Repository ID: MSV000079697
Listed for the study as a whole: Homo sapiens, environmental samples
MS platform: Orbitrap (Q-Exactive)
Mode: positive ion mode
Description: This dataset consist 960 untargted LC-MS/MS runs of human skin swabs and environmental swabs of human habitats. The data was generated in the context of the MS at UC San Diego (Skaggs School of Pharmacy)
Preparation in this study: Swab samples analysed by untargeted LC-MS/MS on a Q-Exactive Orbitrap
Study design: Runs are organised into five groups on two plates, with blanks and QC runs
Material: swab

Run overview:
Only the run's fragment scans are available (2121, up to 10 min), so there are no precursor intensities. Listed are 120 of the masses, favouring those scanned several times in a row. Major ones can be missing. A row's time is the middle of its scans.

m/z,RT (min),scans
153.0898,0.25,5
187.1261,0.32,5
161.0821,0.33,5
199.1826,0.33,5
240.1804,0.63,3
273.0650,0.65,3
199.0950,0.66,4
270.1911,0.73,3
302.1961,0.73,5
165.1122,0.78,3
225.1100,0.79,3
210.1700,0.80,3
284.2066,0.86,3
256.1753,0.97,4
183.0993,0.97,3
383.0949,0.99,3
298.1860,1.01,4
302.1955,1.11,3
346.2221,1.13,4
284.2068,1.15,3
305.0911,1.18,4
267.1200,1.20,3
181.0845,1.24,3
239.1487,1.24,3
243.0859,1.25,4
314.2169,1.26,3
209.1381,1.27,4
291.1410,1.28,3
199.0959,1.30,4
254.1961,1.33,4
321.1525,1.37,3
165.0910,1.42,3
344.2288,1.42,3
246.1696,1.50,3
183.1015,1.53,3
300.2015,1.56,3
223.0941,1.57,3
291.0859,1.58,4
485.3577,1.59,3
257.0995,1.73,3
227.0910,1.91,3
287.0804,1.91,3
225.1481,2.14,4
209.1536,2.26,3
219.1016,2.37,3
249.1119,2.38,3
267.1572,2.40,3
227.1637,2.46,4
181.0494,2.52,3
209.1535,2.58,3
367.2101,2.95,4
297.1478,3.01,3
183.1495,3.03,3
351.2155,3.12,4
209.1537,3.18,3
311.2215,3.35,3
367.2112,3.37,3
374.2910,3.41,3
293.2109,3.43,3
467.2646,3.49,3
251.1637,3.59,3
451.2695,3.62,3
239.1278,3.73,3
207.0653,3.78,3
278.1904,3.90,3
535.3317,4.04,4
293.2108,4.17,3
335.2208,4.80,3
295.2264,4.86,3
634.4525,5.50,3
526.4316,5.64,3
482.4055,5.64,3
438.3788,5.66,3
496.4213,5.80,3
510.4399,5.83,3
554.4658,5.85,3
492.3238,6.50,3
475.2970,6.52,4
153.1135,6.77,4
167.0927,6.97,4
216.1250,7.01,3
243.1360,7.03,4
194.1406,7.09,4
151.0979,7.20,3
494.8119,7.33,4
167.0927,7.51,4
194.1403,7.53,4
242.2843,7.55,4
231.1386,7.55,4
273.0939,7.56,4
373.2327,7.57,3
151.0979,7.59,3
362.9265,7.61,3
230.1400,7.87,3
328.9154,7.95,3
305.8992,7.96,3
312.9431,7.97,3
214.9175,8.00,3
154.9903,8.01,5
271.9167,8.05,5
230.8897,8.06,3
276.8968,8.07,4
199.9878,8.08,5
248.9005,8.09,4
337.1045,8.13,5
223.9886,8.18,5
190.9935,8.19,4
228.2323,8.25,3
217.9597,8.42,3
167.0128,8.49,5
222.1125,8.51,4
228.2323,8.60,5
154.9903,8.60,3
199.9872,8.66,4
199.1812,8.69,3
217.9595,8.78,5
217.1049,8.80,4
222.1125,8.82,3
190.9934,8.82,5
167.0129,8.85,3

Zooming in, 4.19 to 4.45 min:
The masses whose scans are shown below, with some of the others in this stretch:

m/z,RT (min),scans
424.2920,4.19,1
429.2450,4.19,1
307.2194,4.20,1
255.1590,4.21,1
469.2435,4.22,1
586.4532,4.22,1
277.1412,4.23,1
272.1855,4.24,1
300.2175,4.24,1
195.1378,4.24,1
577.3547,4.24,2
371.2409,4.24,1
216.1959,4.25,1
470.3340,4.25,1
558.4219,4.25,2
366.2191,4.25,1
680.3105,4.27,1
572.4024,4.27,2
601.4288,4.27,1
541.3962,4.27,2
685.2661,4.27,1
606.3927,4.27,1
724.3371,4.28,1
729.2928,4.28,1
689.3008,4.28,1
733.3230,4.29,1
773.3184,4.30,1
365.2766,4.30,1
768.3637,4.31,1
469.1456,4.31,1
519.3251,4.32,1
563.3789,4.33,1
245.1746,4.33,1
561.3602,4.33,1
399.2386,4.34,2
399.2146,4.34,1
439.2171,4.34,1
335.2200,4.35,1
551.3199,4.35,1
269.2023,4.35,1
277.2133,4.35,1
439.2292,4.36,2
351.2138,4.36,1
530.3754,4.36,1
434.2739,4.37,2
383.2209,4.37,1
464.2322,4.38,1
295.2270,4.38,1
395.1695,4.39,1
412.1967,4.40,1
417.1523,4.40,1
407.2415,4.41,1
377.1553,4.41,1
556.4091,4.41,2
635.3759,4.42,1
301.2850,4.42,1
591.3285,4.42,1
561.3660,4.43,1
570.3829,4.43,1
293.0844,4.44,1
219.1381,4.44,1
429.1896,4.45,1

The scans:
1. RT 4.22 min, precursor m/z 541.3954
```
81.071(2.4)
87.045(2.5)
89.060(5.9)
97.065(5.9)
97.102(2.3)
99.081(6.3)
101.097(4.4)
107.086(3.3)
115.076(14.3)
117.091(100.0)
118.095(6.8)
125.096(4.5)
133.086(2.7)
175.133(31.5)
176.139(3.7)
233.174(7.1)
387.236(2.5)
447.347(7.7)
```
Tentatively PPG (9), CC(O)COC(C)COC(C)COC(C)COC(C)COC(C)COC(C)COC(C)COC(C)CO (C27H56O10, [M+H]+). Likely class: Organooxygen compounds.
Candidates for C27H56O10 [M+H]+, with the chance of each:
  PPG (9), CC(O)COC(C)COC(C)COC(C)COC(C)COC(C)COC(C)COC(C)COC(C)CO, p=65%
  something else, p=35%
Annotated peaks:
  89.060: C4H9O2+
  97.065: C6H9O+
  99.081: C6H11O+
  101.097: C6H13O+
  115.076: C6H11O2+
  117.091: C6H13O2+
  125.096: C8H13O+
  175.133: C9H19O3+
  233.174: C12H25O4+

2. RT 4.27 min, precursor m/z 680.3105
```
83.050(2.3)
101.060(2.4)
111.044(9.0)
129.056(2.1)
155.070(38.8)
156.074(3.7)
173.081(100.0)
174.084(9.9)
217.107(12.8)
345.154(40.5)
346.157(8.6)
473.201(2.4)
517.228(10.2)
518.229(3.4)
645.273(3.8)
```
C30H50NO16+; most likely C30H46O16 as [M+NH4]+. No structure assigned. Likely class: Carboxylic acids and derivatives.
Candidates for C30H46O16 [M+NH4]+, with the chance of each:
  O=C(O)CCCCC(=O)OCCOC(=O)CCCCC(=O)OCCOC(=O)CCCCC(=O)OCCOC(=O)CCCCC(=O)O (in silico), p=19%
  something else, p=81%
Annotated peaks:
  111.044: C6H7O2+
  155.070: C8H11O3+
  173.081: C8H13O4+
  217.107: C10H17O5+
  345.154: C16H25O8+
  517.228: C24H37O12+

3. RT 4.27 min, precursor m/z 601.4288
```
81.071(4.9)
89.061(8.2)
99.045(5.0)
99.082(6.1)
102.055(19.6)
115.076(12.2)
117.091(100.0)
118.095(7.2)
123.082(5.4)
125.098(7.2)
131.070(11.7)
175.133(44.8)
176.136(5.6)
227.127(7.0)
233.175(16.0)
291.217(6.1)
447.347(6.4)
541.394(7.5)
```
By mass alone: 131.070 C6H11O3+, 117.091 C6H13O2+, 115.076 C6H11O2+, 102.055 C4H8NO2+.

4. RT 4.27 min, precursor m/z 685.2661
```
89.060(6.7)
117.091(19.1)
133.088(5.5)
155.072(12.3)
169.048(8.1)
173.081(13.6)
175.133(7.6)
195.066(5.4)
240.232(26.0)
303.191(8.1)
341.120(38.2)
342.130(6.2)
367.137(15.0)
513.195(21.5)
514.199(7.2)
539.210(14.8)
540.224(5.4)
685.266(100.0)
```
Appears at about the same time as scan 2, and the two masses fit one molecule, C30H46O16, as [M+NH4]+ there and [M+Na]+ here. The ion is then C30H46NaO16+.
Annotated peaks:
  89.060: C4H9O2+
  117.091: C6H13O2+
  169.048: C6H10NaO4+
  173.081: C8H13O4+
  175.133: C9H19O3+
  195.066: C10H11O4+
  341.120: C14H22NaO8+
  367.137: C16H24NaO8+
  539.210: C24H36NaO12+
  540.224: C26H36O12+•
  685.266: C30H46NaO16+ (precursor)

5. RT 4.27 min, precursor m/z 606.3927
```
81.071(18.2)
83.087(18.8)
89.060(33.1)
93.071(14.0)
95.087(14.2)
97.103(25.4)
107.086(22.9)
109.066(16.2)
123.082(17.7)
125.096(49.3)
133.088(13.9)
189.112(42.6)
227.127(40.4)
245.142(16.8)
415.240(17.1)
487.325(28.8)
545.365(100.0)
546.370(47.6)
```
By mass alone: 125.096 C8H13O+, 107.086 C8H11+, 89.060 C4H9O2+.

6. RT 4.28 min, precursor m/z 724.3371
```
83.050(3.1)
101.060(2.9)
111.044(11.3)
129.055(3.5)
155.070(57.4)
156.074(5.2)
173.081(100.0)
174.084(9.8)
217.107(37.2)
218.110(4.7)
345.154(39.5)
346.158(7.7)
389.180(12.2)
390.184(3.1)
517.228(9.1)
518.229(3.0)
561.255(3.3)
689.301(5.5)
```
C32H54NO17+; most likely C32H50O17 as [M+NH4]+. No structure assigned. Likely class: Carboxylic acids and derivatives.
Annotated peaks:
  111.044: C6H7O2+
  155.070: C8H11O3+
  173.081: C8H13O4+
  217.107: C10H17O5+
  345.154: C16H25O8+
  389.180: C18H29O9+
  517.228: C24H37O12+
  689.301: C32H49O16+

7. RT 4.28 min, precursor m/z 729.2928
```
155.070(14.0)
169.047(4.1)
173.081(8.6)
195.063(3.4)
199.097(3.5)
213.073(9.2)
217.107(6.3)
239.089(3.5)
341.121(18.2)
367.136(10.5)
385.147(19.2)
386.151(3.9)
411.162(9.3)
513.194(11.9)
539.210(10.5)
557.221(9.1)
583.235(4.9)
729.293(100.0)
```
Appears at about the same time as scan 6, and together they fit one molecule, C32H50O17, as [M+NH4]+ there and [M+Na]+ here. That would make the ion C32H50NaO17+.
Annotated peaks:
  155.070: C8H11O3+
  169.047: C6H10NaO4+
  173.081: C8H13O4+
  195.063: C8H12NaO4+
  199.097: C10H15O4+
  213.073: C8H14NaO5+
  217.107: C10H17O5+
  239.089: C10H16NaO5+
  341.121: C14H22NaO8+
  367.136: C16H24NaO8+
  385.147: C16H26NaO9+
  411.162: C18H28NaO9+
  513.194: C22H34NaO12+
  539.210: C24H36NaO12+
  557.221: C24H38NaO13+
  583.235: C26H40NaO13+
  729.293: C32H50NaO17+ (precursor)

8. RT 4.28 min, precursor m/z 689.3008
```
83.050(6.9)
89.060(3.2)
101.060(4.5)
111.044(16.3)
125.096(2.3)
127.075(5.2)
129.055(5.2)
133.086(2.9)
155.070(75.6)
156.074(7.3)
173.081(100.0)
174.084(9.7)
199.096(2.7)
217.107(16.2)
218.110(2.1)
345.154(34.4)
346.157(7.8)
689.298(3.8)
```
Appears at about the same time as scan 6, and the two masses fit one molecule, C32H50O17, as [M+NH4]+ there and [M+H-H2O]+ here. The ion is then C32H49O16+.
Annotated peaks:
  83.050: C5H7O+
  101.060: C5H9O2+
  111.044: C6H7O2+
  127.075: C7H11O2+
  129.055: C6H9O3+
  155.070: C8H11O3+
  173.081: C8H13O4+
  217.107: C10H17O5+
  345.154: C16H25O8+
  689.298: C32H49O16+ (precursor)

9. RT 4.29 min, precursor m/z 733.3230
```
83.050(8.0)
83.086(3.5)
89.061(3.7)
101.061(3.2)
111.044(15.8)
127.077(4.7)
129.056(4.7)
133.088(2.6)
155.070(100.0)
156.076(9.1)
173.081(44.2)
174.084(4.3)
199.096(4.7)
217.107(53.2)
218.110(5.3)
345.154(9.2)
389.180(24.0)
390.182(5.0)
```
By mass alone: 111.044 C6H7O2+, 83.050 C5H7O+.

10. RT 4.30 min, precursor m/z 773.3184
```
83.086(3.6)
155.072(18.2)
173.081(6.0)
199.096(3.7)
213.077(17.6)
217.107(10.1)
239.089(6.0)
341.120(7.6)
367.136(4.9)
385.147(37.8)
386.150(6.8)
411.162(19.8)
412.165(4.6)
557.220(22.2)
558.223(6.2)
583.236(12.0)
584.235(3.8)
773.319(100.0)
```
Ion formula probably C34H54NaO18+.
Candidates for C34H54O18 [M+Na]+, with the chance of each:
  O=C(CCCCC(=O)OCCOC(=O)CCCCC(=O)OCCOC(=O)CCCCC(=O)OCCOC(=O)CCCCC(=O)OCCO)OCCO (in silico), p=10%
  something else, p=90%
Annotated peaks:
  83.086: C6H11+
  173.081: C8H13O4+
  199.096: C10H15O4+
  213.077: C10H13O5+
  217.107: C10H17O5+
  239.089: C10H16NaO5+
  341.120: C14H22NaO8+
  367.136: C16H24NaO8+
  385.147: C16H26NaO9+
  411.162: C18H28NaO9+
  557.220: C24H38NaO13+
  583.236: C26H40NaO13+
  584.235: C24H40O16+•
  773.319: C34H54NaO18+ (precursor)

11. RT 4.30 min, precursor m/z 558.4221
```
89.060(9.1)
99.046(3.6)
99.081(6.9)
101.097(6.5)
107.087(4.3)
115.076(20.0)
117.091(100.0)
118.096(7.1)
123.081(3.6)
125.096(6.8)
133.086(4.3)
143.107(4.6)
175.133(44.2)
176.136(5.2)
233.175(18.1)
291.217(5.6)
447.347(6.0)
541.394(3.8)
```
Elutes with scan 1, and together they fit one molecule, C27H56O10, as [M+H]+ there and [M+NH4]+ here. Likely PPG (9), CC(O)COC(C)COC(C)COC(C)COC(C)COC(C)COC(C)COC(C)COC(C)CO (C27H56O10, [M+NH4]+).
Candidates for C27H56O10 [M+NH4]+, with the chance of each:
  PPG (9), CC(O)COC(C)COC(C)COC(C)COC(C)COC(C)COC(C)COC(C)COC(C)CO, p=81%
  something else, p=19%
Annotated peaks:
  89.060: C4H9O2+ from *COC(C)CO
  99.081: C6H11O+
  101.097: C6H13O+
  115.076: C6H11O2+
  117.091: C6H13O2+
  125.096: C8H13O+
  143.107: C8H15O2+
  175.133: C9H19O3+
  233.175: C12H25O4+
  291.217: C15H31O5+

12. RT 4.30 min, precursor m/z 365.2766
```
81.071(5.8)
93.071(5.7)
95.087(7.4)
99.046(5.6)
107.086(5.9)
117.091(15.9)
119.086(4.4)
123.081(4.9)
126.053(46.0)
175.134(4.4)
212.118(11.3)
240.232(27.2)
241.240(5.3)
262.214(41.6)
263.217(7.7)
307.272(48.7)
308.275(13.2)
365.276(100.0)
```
Likely Lauramidopropyl betaine, CCCCCCCCCCCC(=O)NCCC[N+](C)(C)CC(=O)[O-] or a close isomer (C19H38N2O3, [M+Na]+).
Annotated peaks:
  81.071: C6H9+
  93.071: C7H9+
  107.086: C8H11+
  117.091: C6H13O2+
  119.086: C9H11+
  123.081: C8H11O+
  126.053: C4H9NNaO2+
  175.134: C9H19O3+
  240.232: C15H30NO+
  262.214: C15H29NNaO+
  307.272: C17H36N2NaO+
  365.276: C19H38N2NaO3+ (precursor)

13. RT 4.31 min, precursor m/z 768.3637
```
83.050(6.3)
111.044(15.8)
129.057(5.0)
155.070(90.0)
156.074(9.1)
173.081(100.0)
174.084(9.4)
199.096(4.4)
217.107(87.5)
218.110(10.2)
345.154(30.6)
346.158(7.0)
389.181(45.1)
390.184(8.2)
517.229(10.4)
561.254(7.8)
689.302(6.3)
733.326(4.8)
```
By mass alone: 111.044 C6H7O2+, 83.050 C5H7O+.

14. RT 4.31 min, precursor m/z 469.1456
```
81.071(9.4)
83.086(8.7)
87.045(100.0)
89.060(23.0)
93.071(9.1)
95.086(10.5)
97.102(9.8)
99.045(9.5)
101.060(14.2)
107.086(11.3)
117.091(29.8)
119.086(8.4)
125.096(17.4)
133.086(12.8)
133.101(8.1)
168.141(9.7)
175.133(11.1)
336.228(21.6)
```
Ion formula probably C23H26NaO9+. Another ion of the same compound would help confirm this.
Annotated peaks:
  81.071: C6H9+
  83.086: C6H11+
  87.045: C4H7O2+
  89.060: C4H9O2+
  95.086: C7H11+
  97.102: C7H13+
  99.045: C5H7O2+
  101.060: C5H9O2+
  107.086: C8H11+
  117.091: C6H13O2+
  119.086: C9H11+
  125.096: C8H13O+
  175.133: C9H19O3+

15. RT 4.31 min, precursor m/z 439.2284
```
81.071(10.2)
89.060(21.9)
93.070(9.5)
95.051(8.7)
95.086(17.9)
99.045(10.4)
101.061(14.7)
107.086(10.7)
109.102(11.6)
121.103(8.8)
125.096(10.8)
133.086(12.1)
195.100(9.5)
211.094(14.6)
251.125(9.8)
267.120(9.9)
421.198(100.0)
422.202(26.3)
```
By mass alone: 125.096 C8H13O+, 109.102 C8H13+, 107.086 C8H11+, 99.045 C5H7O2+, 95.086 C7H11+, 93.070 C7H9+, 89.060 C4H9O2+, 81.071 C6H9+.

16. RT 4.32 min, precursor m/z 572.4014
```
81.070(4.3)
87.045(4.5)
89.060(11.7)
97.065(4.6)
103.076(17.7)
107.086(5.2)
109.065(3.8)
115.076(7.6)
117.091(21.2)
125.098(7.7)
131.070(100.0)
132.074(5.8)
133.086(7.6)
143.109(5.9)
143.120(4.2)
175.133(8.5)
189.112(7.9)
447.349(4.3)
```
C27H58NO11+; most likely C27H54O11 as [M+NH4]+. No structure assigned. Likely class: Organooxygen compounds. This scan alone may not settle the call.
Candidates for C27H54O11 [M+NH4]+, with the chance of each:
  CC(O)COC(C)COC(C)COC(C)COC(C)COC(C)COC(C)COC(C)COC(C)C(=O)O (in silico), p=17%
  CC(O)COC(C)COC(C)COC(C)C(=O)OC(C)COC(C)COC(C)COC(C)COC(C)CO, p=5%
  CC(O)COC(C)COC(C)COC(C)COC(C)COC(C)COC(C)COC(C)COCCC(=O)O, p=3%
  something else, p=75%
Annotated peaks:
  81.070: C6H9+
  87.045: C4H7O2+
  89.060: C4H9O2+
  97.065: C6H9O+
  103.076: C5H11O2+
  107.086: C8H11+
  115.076: C6H11O2+
  117.091: C6H13O2+
  131.070: C6H11O3+
  175.133: C9H19O3+
  189.112: C9H17O4+

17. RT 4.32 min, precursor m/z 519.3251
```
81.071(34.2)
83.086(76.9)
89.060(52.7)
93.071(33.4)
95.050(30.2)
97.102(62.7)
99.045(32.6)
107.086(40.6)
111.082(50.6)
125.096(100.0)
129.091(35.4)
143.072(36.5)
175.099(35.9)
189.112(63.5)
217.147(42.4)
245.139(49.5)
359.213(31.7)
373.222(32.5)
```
By mass alone: 129.091 C7H13O2+, 125.096 C8H13O+, 107.086 C8H11+, 99.045 C5H7O2+, 97.102 C7H13+, 95.050 C6H7O+, 89.060 C4H9O2+, 83.086 C6H11+, 81.071 C6H9+.

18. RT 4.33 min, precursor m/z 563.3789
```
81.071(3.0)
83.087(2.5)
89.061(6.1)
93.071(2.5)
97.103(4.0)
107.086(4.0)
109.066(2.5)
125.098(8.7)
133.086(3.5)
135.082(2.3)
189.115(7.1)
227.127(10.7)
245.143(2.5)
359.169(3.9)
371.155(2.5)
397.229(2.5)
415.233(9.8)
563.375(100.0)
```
Elutes with scan 11, and together they fit one molecule, C27H56O10, as [M+NH4]+ there and [M+Na]+ here. The ion is then C27H56NaO10+.

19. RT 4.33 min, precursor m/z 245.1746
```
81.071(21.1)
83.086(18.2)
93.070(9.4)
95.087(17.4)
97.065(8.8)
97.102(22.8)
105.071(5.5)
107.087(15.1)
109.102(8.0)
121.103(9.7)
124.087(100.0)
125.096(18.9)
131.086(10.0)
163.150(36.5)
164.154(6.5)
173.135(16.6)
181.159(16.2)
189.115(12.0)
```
The ion is C13H25O4+. Another ion of the same compound would help confirm this.

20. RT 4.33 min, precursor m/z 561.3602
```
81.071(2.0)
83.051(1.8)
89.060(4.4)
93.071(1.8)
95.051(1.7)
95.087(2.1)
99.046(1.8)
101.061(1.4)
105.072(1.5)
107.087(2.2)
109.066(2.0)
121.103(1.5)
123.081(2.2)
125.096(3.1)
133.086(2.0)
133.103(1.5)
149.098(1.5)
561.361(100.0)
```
The ion is C27H54NaO10+. Another ion of the same compound would help confirm this.

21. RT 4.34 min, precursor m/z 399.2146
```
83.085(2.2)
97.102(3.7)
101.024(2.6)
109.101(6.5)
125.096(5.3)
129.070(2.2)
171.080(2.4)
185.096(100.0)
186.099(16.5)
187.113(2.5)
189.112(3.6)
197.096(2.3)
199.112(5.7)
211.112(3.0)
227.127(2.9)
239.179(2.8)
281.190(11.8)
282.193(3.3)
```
C24H31O5+; most likely C24H30O5 as [M+H]+. No structure assigned.
Candidates, with the chance of each:
  C=C(C)c1ccc2c(c1)C(=O)CC1C(C)(COC(=O)CCC(=O)O)CCCC21C as [M+H]+ (in silico), p=11%
  Abiesadine r, CC(C)(O)c1ccc2c(c1)C(=O)CC1C(C)(COC(=O)CCC(=O)O)CCCC21C as [M+H-H2O]+, p=10%
  CC(=O)c1ccc2c(c1)C=CC1C(C)(CCOC(=O)CCC(=O)O)CCCC21C as [M+H]+ (in silico), p=3%
  something else, p=76%
Annotated peaks:
  109.101: C8H13+
  125.096: C8H13O+
  185.096: C13H13O+
  199.112: C14H15O+
  281.190: C20H25O+

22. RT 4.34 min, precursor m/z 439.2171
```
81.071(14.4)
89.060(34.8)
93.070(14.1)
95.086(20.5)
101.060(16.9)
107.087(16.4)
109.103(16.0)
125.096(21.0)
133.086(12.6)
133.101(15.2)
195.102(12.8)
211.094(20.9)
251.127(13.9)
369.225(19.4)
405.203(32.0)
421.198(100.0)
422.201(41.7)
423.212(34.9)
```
By mass alone: 125.096 C8H13O+, 101.060 C5H9O2+, 95.086 C7H11+, 93.070 C7H9+, 89.060 C4H9O2+.

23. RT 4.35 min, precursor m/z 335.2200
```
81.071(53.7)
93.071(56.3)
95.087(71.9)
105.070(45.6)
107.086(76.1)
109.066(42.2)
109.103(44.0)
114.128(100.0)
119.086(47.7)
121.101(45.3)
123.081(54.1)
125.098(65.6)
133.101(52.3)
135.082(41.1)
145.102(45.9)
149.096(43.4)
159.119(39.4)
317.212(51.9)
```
By mass alone: 123.081 C8H11O+, 121.101 C9H13+, 119.086 C9H11+, 114.128 C7H16N+, 107.086 C8H11+, 105.070 C8H9+.

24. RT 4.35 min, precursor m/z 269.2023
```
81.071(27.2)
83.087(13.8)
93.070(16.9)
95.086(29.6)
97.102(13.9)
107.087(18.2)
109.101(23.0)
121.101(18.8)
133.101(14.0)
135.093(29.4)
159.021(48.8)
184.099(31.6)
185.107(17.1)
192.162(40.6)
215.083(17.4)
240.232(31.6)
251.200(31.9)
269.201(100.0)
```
By mass alone: 121.101 C9H13+, 109.101 C8H13+, 97.102 C7H13+, 95.086 C7H11+, 93.070 C7H9+, 81.071 C6H9+.

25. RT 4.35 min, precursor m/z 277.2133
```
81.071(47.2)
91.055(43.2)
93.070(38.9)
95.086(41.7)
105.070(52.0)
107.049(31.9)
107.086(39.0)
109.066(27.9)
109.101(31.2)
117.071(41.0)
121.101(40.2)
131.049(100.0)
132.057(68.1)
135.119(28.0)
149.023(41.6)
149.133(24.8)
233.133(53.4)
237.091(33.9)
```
By mass alone: 109.101 C8H13+, 95.086 C7H11+, 81.071 C6H9+.

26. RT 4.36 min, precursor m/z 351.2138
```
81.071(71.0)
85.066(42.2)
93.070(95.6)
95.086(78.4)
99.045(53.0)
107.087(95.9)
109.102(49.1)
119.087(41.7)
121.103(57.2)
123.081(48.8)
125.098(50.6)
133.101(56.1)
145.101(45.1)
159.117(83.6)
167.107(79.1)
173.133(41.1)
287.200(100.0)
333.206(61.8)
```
Ion formula probably C18H32NaO5+. Another ion of the same compound would help confirm this.

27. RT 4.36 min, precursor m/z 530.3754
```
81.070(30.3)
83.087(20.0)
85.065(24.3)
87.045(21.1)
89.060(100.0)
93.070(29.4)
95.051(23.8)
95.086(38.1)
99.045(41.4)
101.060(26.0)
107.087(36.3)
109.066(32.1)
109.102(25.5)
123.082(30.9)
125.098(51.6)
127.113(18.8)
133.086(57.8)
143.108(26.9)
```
By mass alone: 109.102 C8H13+, 101.060 C5H9O2+, 99.045 C5H7O2+, 95.086 C7H11+, 93.070 C7H9+, 89.060 C4H9O2+, 85.065 C5H9O+, 81.070 C6H9+.

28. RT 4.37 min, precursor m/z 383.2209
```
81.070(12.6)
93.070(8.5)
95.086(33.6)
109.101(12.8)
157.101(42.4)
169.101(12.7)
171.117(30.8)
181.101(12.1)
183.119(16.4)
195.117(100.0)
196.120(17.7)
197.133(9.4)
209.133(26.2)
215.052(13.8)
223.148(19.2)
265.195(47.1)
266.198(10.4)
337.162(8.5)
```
The ion is C24H31O4+. Likely class: Prenol lipids. This scan alone may not settle the call.
Annotated peaks:
  81.070: C6H9+
  93.070: C7H9+
  95.086: C7H11+
  109.101: C8H13+
  157.101: C12H13+
  169.101: C13H13+
  171.117: C13H15+
  181.101: C14H13+
  195.117: C15H15+
  197.133: C15H17+
  209.133: C16H17+
  223.148: C17H19+
  265.195: C20H25+

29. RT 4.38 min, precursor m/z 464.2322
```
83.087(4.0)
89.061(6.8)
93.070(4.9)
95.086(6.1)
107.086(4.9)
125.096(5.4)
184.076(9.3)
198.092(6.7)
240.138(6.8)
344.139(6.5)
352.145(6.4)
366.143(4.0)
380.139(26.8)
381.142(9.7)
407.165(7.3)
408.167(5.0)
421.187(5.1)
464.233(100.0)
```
By mass alone: 125.096 C8H13O+, 107.086 C8H11+, 95.086 C7H11+, 93.070 C7H9+.

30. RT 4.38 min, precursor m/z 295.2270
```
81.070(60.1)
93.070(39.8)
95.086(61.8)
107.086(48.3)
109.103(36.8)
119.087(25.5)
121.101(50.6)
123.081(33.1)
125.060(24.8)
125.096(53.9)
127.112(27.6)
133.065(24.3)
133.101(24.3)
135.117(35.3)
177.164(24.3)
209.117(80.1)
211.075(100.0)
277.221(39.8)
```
C18H31O3+; most likely C18H30O3 as [M+H]+. No structure assigned.
Annotated peaks:
  81.070: C6H9+
  93.070: C7H9+
  95.086: C7H11+
  107.086: C8H11+
  121.101: C9H13+
  123.081: C8H11O+
  125.060: C7H9O2+
  125.096: C8H13O+
  127.112: C8H15O+
  133.065: C9H9O+
  135.117: C10H15+
  177.164: C13H21+
  209.117: C12H17O3+

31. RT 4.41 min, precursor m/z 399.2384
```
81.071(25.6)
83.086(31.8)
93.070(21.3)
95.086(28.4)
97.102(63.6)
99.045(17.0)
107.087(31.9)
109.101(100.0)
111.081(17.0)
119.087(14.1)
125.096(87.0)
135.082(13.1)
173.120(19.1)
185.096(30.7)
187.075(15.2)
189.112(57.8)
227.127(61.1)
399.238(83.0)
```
C21H35O7+; most likely C21H34O7 as [M+H]+. No structure assigned.
Annotated peaks:
  81.071: C6H9+
  83.086: C6H11+
  93.070: C7H9+
  95.086: C7H11+
  97.102: C7H13+
  99.045: C5H7O2+
  109.101: C8H13+
  111.081: C7H11O+
  125.096: C8H13O+
  185.096: C13H13O+
  187.075: C12H11O2+
  189.112: C9H17O4+
  227.127: C12H19O4+
  399.238: C21H35O7+ (precursor)

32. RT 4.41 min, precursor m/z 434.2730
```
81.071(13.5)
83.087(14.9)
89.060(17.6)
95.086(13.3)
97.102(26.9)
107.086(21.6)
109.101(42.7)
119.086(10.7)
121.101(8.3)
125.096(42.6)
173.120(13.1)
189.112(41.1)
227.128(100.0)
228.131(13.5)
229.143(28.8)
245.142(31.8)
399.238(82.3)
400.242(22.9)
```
C21H40NO8+; most likely C21H36O8 as [M+NH4]+. No structure assigned. This scan alone may not settle the call.
Annotated peaks:
  81.071: C6H9+
  89.060: C4H9O2+
  95.086: C7H11+
  97.102: C7H13+
  107.086: C8H11+
  109.101: C8H13+
  119.086: C9H11+
  121.101: C9H13+
  125.096: C8H13O+
  173.120: C12H15N+•
  189.112: C9H17O4+
  227.128: C12H19O4+
  229.143: C12H21O4+
  399.238: C21H35O7+

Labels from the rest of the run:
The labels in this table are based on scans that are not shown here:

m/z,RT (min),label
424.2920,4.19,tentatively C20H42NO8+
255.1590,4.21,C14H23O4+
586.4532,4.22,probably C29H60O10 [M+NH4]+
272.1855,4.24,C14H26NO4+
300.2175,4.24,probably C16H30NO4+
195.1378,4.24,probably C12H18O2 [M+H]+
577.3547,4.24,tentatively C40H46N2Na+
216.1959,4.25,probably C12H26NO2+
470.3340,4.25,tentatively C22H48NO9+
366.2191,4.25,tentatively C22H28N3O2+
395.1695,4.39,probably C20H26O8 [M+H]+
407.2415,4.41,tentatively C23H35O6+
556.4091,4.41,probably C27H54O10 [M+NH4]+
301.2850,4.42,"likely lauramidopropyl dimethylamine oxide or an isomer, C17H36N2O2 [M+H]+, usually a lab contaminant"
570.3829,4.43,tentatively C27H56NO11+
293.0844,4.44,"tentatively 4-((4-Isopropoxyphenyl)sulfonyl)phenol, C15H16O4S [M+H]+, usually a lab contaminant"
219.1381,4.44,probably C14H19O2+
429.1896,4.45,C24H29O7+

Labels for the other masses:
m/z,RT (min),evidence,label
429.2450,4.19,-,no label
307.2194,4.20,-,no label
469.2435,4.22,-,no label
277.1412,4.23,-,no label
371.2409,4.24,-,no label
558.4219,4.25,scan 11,"likely PPG (9), C27H56O10 [M+NH4]+, usually a lab contaminant"
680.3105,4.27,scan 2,probably C30H46O16 [M+NH4]+
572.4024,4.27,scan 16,probably C27H54O11 [M+NH4]+
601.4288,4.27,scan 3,no label
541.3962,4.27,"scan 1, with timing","probably [M+H]+ of the molecule that gives 558.4219 (likely PPG (9)), usually a lab contaminant"
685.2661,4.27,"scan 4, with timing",probably [M+Na]+ of the molecule that gives 680.3105 (C30H46O16)
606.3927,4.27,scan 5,no label
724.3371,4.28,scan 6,probably C32H50O17 [M+NH4]+
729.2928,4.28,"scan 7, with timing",probably [M+Na]+ of the molecule that gives 724.3371 (C32H50O17)
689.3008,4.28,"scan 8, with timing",probably [M+H-H2O]+ of the molecule that gives 724.3371 (C32H50O17)
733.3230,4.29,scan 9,no label
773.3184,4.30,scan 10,tentatively C34H54NaO18+
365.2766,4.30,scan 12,"likely Lauramidopropyl betaine or an isomer, C19H38N2O3 [M+Na]+, usually a lab contaminant"
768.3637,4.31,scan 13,no label
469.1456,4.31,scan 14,tentatively C23H26NaO9+
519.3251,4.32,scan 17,no label
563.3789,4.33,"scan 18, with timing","probably [M+Na]+ of the molecule that gives 558.4219 (likely PPG (9)), usually a lab contaminant"
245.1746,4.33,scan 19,probably C13H25O4+
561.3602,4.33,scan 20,probably C27H54NaO10+
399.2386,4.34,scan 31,probably C21H34O7 [M+H]+
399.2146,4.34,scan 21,probably C24H30O5 [M+H]+
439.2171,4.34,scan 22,no label
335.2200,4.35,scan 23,no label
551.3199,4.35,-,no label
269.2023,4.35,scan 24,no label
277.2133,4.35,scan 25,no label
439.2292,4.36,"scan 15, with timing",probably [M+Na]+ of the molecule that gives 434.2739 (C21H36O8)
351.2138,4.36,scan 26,tentatively C18H32NaO5+
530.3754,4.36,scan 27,no label
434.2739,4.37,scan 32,probably C21H36O8 [M+NH4]+
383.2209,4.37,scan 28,probably C24H31O4+
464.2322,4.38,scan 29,no label
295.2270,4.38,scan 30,probably C18H30O3 [M+H]+
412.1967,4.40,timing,probably [M+NH4]+ of the molecule that gives 395.1695 (C20H26O8)
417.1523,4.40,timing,probably [M+Na]+ of the molecule that gives 395.1695 (C20H26O8)
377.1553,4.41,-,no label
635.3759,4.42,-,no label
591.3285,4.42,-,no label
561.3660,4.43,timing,probably [M+Na]+ of the molecule that gives 556.4091 (C27H54O10)

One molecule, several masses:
- At 4.25 min, 3 masses probably come from one molecule, likely PPG (9) (C27H56O10), usually a lab contaminant: 558.4219 [M+NH4]+, 541.3962 [M+H]+ and 563.3789 [M+Na]+.
- At 4.27 min, 2 masses probably come from one molecule, C30H46O16: 680.3105 [M+NH4]+ and 685.2661 [M+Na]+.
- At 4.28 min, 3 masses probably come from one molecule, C32H50O17: 724.3371 [M+NH4]+, 729.2928 [M+Na]+ and 689.3008 [M+H-H2O]+.
- At 4.37 min, 2 masses probably come from one molecule, C21H36O8: 434.2739 [M+NH4]+ and 439.2292 [M+Na]+.
- At 4.39 min, 3 masses probably come from one molecule, C20H26O8: 395.1695 [M+H]+, 417.1523 [M+Na]+ and 412.1967 [M+NH4]+.
- At 4.41 min, 2 masses probably come from one molecule, C27H54O10: 556.4091 [M+NH4]+ and 561.3660 [M+Na]+.